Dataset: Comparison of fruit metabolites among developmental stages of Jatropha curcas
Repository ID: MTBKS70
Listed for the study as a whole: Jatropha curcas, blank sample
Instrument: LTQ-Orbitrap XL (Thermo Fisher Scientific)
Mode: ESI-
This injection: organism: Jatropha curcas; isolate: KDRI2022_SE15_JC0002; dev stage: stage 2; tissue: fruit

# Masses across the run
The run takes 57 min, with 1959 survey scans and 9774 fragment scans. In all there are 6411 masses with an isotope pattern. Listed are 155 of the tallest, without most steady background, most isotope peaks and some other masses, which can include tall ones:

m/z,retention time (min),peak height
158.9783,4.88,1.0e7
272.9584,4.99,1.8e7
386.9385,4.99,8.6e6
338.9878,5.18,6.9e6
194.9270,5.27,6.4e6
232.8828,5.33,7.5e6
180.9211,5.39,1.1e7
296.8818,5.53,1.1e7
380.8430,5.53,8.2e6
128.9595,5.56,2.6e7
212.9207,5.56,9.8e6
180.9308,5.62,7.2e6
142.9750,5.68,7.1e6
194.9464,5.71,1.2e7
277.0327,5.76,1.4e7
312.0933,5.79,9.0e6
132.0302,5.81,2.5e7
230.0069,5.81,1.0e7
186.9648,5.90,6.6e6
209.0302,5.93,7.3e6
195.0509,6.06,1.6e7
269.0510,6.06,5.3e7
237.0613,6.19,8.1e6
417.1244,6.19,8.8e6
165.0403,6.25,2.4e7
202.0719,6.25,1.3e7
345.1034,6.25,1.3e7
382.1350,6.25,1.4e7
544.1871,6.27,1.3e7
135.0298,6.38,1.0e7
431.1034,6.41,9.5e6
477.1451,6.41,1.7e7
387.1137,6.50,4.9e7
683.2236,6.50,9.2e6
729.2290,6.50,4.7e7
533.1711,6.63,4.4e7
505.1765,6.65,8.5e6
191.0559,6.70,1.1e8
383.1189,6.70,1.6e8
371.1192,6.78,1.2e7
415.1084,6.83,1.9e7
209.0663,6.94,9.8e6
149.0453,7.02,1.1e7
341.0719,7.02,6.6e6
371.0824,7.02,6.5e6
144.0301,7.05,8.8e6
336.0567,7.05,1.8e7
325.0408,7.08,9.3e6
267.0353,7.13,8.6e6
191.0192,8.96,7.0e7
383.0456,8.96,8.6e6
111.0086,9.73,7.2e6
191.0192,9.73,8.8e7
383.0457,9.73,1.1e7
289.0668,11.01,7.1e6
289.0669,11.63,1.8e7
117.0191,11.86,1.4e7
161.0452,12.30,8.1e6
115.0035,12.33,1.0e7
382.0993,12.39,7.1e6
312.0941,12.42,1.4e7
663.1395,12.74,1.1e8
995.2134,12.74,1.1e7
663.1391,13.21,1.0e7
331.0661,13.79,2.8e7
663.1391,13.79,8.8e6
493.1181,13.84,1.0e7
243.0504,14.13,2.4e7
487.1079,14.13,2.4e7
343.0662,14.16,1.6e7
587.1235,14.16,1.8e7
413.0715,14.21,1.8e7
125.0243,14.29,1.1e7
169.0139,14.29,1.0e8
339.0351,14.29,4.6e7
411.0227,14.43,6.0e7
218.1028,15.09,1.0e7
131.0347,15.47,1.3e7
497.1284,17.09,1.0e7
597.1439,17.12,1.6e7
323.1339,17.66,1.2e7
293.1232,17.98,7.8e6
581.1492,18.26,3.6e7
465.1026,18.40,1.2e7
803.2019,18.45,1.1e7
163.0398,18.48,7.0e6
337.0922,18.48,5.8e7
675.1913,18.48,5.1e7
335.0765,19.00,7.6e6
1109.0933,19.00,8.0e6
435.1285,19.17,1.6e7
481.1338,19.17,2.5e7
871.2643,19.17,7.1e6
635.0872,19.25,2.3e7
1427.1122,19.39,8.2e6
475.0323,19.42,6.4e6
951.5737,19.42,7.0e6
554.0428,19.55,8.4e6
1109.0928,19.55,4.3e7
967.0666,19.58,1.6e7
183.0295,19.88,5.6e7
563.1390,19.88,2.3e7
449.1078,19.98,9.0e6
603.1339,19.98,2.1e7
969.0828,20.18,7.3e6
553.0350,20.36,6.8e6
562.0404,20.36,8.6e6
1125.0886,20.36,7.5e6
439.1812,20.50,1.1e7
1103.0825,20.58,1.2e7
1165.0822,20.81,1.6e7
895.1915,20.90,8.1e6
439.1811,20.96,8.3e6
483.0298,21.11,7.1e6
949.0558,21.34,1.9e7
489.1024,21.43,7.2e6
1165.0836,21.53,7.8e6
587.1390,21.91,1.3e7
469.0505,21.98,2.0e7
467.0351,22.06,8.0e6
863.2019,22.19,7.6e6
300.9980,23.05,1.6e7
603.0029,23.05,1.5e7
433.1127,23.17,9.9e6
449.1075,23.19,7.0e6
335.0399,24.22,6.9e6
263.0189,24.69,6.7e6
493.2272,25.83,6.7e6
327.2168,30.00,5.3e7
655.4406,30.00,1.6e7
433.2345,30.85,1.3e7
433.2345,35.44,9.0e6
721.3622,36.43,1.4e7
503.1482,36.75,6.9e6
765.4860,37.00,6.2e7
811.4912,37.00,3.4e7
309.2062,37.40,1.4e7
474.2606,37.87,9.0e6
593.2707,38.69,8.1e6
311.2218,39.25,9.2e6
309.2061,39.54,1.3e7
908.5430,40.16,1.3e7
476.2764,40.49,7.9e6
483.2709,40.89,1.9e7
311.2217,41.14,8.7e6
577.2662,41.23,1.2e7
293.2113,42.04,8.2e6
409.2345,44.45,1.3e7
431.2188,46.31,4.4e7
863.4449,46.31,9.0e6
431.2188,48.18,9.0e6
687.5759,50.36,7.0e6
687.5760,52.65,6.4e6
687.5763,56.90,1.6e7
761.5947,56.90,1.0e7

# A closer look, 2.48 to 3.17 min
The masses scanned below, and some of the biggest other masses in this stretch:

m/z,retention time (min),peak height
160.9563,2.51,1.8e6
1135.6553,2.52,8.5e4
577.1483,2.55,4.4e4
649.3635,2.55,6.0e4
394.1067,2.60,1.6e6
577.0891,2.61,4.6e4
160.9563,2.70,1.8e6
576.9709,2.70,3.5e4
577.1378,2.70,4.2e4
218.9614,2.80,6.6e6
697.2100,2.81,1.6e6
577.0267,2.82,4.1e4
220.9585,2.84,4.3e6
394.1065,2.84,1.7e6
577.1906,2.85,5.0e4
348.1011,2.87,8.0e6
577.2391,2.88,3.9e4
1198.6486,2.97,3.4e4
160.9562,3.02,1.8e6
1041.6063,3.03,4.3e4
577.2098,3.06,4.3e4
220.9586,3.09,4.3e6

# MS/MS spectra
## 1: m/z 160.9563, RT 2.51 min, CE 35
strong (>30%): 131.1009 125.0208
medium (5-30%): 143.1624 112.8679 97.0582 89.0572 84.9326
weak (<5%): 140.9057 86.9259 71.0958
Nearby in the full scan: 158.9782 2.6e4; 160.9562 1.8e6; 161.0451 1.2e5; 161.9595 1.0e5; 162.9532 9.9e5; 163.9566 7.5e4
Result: Tentative composition C6H3Cl2O-. May be an in-source fragment. Some main peaks are unassigned, so the spectrum may be mixed.

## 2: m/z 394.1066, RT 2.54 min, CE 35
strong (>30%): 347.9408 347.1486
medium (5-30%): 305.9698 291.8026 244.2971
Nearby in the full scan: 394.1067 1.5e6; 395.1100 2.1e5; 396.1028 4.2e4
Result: Tentative composition C17H20N3O6S-. This ion alone may not settle the call. Some main peaks are unassigned, so the spectrum may be mixed.

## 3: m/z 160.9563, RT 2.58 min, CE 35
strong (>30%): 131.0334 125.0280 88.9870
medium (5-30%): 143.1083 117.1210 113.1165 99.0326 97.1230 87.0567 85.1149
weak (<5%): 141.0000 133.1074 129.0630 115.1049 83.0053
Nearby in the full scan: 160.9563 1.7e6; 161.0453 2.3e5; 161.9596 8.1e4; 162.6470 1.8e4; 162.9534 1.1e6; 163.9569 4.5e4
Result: Tentative composition C6H3Cl2O-. May be an in-source fragment. Some main peaks are unassigned, so the spectrum may be mixed.

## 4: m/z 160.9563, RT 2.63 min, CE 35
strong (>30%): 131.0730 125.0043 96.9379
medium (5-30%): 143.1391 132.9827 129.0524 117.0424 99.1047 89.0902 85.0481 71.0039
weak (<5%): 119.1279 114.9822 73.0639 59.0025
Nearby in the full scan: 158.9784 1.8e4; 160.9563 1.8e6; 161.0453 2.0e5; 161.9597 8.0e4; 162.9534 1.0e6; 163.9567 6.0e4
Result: Tentative composition C6H3Cl2O-. May be an in-source fragment. Some main peaks are unassigned, so the spectrum may be mixed.

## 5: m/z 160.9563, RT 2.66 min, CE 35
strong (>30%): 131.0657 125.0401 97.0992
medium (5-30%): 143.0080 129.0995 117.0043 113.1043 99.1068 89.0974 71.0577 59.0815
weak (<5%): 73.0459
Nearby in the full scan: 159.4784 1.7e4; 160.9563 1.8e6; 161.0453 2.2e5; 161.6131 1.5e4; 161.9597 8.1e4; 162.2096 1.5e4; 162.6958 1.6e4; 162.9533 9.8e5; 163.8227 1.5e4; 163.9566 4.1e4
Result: Tentative composition C6H3Cl2O-. May be an in-source fragment. Some main peaks are unassigned, so the spectrum may be mixed.

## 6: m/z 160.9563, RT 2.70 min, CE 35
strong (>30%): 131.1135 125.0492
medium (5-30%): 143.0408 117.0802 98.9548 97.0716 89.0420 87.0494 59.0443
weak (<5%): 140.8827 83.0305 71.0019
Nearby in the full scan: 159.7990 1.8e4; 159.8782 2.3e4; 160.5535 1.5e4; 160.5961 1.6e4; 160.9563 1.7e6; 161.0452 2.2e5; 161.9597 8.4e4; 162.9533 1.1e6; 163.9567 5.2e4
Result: Tentative composition C6H3Cl2O-. May be an in-source fragment. Some main peaks are unassigned, so the spectrum may be mixed.

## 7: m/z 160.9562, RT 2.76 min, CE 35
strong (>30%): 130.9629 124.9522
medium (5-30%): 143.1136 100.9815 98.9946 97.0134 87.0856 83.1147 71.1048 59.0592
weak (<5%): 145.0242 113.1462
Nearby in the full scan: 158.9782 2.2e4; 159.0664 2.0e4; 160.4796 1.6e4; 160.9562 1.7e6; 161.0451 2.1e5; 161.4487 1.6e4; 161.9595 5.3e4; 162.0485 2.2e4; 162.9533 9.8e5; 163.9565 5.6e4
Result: Tentative composition C6H3Cl2O-. May be an in-source fragment. Some main peaks are unassigned, so the spectrum may be mixed.

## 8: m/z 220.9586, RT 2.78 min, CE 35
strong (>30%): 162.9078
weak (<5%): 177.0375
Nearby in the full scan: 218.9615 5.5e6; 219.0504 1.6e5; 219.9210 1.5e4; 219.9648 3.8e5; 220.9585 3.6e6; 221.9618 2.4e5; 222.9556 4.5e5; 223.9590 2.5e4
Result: Tentative composition C8H5Cl2O3-. The selected precursor is its M+2 isotope peak.

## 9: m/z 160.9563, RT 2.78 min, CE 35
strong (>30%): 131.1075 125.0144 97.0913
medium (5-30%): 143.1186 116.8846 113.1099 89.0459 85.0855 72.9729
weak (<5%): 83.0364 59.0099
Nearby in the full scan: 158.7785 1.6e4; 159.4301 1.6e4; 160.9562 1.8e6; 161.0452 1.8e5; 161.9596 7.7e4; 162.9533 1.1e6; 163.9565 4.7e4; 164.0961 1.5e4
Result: Tentative composition C6H3Cl2O-. May be an in-source fragment. Some main peaks are unassigned, so the spectrum may be mixed.

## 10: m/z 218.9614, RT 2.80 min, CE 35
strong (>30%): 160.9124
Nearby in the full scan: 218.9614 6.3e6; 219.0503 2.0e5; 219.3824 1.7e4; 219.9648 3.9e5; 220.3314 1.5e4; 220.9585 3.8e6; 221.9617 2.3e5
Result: Tentative composition C8H5Cl2O3-. This scan alone may not settle the call. Some main peaks are unassigned, so the spectrum may be mixed.

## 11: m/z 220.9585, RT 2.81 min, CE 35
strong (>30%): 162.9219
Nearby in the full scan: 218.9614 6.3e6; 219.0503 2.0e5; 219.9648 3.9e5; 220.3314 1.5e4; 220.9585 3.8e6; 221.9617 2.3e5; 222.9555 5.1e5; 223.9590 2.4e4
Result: Tentative composition C8H5Cl2O3-. The selected precursor is its M+2 isotope peak.

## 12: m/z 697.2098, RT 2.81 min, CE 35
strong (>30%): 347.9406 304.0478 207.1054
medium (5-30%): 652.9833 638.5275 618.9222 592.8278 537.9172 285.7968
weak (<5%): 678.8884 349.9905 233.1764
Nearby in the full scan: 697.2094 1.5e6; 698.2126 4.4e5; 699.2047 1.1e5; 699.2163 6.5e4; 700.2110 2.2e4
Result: [2M-H]- of C16H19N3O4S; a weak lead is Ampicillin, CC1(C)SC2C(NC(=O)C(N)c3ccccc3)C(=O)N2C1C(=O)O or something close to it. This ion alone may not settle the call. (p = 0.51)

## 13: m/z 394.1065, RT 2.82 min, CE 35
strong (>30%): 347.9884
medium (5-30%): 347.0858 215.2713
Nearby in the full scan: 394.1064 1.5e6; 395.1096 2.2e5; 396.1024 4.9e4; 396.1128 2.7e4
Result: Tentative composition C17H20N3O6S-. This ion alone may not settle the call. Some main peaks are unassigned, so the spectrum may be mixed.

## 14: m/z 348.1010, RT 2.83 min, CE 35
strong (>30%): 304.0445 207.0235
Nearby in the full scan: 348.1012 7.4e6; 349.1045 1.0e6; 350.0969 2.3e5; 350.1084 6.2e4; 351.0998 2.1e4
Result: [M-H]- of C16H19N3O4S; a weak lead is Ampicillin, CC1(C)SC2C(NC(=O)C(N)c3ccccc3)C(=O)N2C1C(=O)O or something close to it. This scan alone may not settle the call. (p = 0.56).
Fragment ions: 207.0235 C9H7N2O2S-

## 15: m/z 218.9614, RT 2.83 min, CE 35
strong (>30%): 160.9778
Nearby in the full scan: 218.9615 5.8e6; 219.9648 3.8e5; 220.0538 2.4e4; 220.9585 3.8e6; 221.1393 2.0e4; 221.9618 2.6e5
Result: Tentative composition C8H5Cl2O3-. This scan alone may not settle the call. Some main peaks are unassigned, so the spectrum may be mixed.

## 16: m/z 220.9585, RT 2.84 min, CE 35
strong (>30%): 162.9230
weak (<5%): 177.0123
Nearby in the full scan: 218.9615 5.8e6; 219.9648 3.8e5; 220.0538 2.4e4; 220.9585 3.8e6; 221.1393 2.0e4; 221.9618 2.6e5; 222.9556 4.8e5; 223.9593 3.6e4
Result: Ion formula C8H5Cl2O3-; adduct and structure open. The selected precursor is its M+2 isotope peak.

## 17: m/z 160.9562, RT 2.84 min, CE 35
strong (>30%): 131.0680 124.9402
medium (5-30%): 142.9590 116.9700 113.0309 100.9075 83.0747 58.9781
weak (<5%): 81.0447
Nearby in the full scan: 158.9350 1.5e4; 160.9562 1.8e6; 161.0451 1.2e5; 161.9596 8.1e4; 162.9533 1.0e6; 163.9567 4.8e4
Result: Tentative composition C6H3Cl2O-. May be an in-source fragment. Some main peaks are unassigned, so the spectrum may be mixed.

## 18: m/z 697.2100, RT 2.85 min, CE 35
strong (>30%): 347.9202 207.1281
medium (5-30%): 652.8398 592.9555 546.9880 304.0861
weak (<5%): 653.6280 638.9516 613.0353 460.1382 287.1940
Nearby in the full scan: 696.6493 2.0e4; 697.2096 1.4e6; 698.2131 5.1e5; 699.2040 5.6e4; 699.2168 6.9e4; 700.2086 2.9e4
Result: [2M-H]- of C16H19N3O4S; a weak lead is Ampicillin, CC1(C)SC2C(NC(=O)C(N)c3ccccc3)C(=O)N2C1C(=O)O or something close to it. This ion alone may not settle the call. (p = 0.67).
Fragment ions: 207.1281 C7H19N4OS-

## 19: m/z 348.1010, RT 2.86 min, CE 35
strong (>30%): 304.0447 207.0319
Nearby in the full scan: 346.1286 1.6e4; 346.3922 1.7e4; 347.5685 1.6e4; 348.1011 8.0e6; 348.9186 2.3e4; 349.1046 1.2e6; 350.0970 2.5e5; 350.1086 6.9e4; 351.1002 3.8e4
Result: [M-H]- of C16H19N3O4S; a weak lead is Ampicillin, CC1(C)SC2C(NC(=O)C(N)c3ccccc3)C(=O)N2C1C(=O)O or something close to it. This scan alone may not settle the call. (p = 0.56)

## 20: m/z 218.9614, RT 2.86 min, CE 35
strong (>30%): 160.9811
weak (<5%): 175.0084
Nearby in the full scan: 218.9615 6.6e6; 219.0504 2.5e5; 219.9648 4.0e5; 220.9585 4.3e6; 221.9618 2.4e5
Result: Tentative composition C8H5Cl2O3-. Some main peaks are unassigned, so the spectrum may be mixed.

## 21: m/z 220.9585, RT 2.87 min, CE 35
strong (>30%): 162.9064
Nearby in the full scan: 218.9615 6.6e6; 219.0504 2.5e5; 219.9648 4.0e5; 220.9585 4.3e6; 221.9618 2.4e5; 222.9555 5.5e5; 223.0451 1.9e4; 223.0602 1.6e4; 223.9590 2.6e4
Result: Tentative composition C8H5Cl2O3-. The selected precursor is its M+2 isotope peak.

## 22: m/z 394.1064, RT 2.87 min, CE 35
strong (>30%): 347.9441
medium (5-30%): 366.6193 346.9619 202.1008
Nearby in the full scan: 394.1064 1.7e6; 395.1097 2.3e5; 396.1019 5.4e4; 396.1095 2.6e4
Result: Tentative composition C17H20N3O6S-. This ion alone may not settle the call. Some main peaks are unassigned, so the spectrum may be mixed.

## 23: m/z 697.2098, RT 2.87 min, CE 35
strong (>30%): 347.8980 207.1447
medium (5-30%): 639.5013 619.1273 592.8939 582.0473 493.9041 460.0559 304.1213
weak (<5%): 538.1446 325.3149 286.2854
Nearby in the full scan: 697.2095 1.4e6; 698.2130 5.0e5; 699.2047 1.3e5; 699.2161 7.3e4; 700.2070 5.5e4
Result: Tentative composition C32H37N6O8S2-. This ion alone may not settle the call. Some main peaks are unassigned, so the spectrum may be mixed.

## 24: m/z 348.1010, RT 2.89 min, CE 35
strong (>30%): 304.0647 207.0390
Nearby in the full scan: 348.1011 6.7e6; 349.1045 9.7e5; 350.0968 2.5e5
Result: Tentative composition C16H18N3O4S-. This scan alone may not settle the call. Some main peaks are unassigned, so the spectrum may be mixed.

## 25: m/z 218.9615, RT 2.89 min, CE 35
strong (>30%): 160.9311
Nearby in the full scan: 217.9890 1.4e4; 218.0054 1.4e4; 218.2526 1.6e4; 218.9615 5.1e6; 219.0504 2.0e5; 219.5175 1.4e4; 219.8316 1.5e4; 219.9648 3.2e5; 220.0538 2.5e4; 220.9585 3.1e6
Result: Ion formula C8H5Cl2O3-; adduct and structure open. This scan alone may not settle the call. Some main peaks are unassigned, so the spectrum may be mixed.

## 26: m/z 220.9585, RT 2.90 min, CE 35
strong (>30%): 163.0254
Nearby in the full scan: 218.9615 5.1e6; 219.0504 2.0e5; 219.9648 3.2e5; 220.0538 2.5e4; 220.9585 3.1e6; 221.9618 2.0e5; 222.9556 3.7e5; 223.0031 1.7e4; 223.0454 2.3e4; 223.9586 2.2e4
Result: Tentative composition C8H5Cl2O3-. The selected precursor is its M+2 isotope peak.

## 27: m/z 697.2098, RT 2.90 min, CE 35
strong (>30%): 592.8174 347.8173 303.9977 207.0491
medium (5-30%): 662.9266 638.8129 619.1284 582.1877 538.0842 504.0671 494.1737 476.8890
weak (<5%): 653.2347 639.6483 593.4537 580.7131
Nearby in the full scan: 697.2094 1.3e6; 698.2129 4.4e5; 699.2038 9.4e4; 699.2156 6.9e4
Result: Tentative composition C32H37N6O8S2-. This ion alone may not settle the call. Some main peaks are unassigned, so the spectrum may be mixed.

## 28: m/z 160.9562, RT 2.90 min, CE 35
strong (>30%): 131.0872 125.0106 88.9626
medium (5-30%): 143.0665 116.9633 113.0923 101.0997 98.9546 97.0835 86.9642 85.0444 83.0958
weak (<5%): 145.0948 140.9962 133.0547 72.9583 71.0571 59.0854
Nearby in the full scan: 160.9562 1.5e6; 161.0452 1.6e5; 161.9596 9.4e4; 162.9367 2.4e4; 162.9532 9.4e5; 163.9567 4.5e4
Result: Tentative composition C6H3Cl2O-. May be an in-source fragment. Some main peaks are unassigned, so the spectrum may be mixed.

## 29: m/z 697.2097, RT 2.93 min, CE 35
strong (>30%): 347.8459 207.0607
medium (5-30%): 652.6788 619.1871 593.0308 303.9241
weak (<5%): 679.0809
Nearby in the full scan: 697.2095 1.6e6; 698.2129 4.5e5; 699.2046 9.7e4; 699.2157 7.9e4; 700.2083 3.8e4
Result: Tentative composition C32H37N6O8S2-. This ion alone may not settle the call. Some main peaks are unassigned, so the spectrum may be mixed.

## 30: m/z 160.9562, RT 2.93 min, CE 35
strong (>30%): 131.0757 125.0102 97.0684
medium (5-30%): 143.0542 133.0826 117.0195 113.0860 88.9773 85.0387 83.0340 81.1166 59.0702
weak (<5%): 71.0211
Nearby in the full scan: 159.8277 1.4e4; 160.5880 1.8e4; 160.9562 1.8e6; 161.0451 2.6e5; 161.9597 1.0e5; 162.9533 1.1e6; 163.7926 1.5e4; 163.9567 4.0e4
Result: Tentative composition C6H3Cl2O-. May be an in-source fragment. Some main peaks are unassigned, so the spectrum may be mixed.

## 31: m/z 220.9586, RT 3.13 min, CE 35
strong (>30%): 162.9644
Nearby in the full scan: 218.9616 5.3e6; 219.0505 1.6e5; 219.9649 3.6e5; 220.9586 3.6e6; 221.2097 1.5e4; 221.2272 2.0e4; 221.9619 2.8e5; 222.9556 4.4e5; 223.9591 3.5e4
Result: Tentative composition C8H5Cl2O3-. The selected precursor is its M+2 isotope peak.

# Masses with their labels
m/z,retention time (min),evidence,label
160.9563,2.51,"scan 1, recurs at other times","tentatively C6H3Cl2O- (the spectrum may be mixed) (perhaps background, or a peak's tail)"
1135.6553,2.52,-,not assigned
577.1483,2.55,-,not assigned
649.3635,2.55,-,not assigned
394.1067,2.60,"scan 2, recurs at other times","tentatively C17H20N3O6S- (the spectrum may be mixed) (perhaps background, or a peak's tail)"
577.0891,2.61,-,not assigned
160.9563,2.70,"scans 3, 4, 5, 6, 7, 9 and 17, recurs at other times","tentatively C6H3Cl2O- (the spectrum may be mixed) (perhaps background, or a peak's tail)"
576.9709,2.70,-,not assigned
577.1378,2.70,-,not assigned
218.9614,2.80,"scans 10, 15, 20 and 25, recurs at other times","tentatively C8H5Cl2O3- (the spectrum may be mixed) (perhaps background, or a peak's tail)"
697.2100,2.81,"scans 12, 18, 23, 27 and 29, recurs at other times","tentatively Ampicillin or an isomer, C16H19N3O4S [2M-H]- (perhaps background, or a peak's tail)"
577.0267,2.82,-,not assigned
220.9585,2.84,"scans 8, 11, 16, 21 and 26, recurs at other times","perhaps an isotope peak of C8H5Cl2O3- (perhaps background, or a peak's tail)"
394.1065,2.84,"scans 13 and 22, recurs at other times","tentatively C17H20N3O6S- (the spectrum may be mixed) (perhaps background, or a peak's tail)"
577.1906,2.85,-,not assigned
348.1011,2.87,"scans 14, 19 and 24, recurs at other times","tentatively Ampicillin or an isomer, C16H19N3O4S [M-H]- (perhaps background, or a peak's tail)"
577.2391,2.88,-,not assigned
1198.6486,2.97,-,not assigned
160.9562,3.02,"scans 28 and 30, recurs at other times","tentatively C6H3Cl2O- (the spectrum may be mixed) (perhaps background, or a peak's tail)"
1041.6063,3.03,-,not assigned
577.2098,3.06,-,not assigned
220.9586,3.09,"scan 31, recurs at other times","perhaps an isotope peak of C8H5Cl2O3- (perhaps background, or a peak's tail)"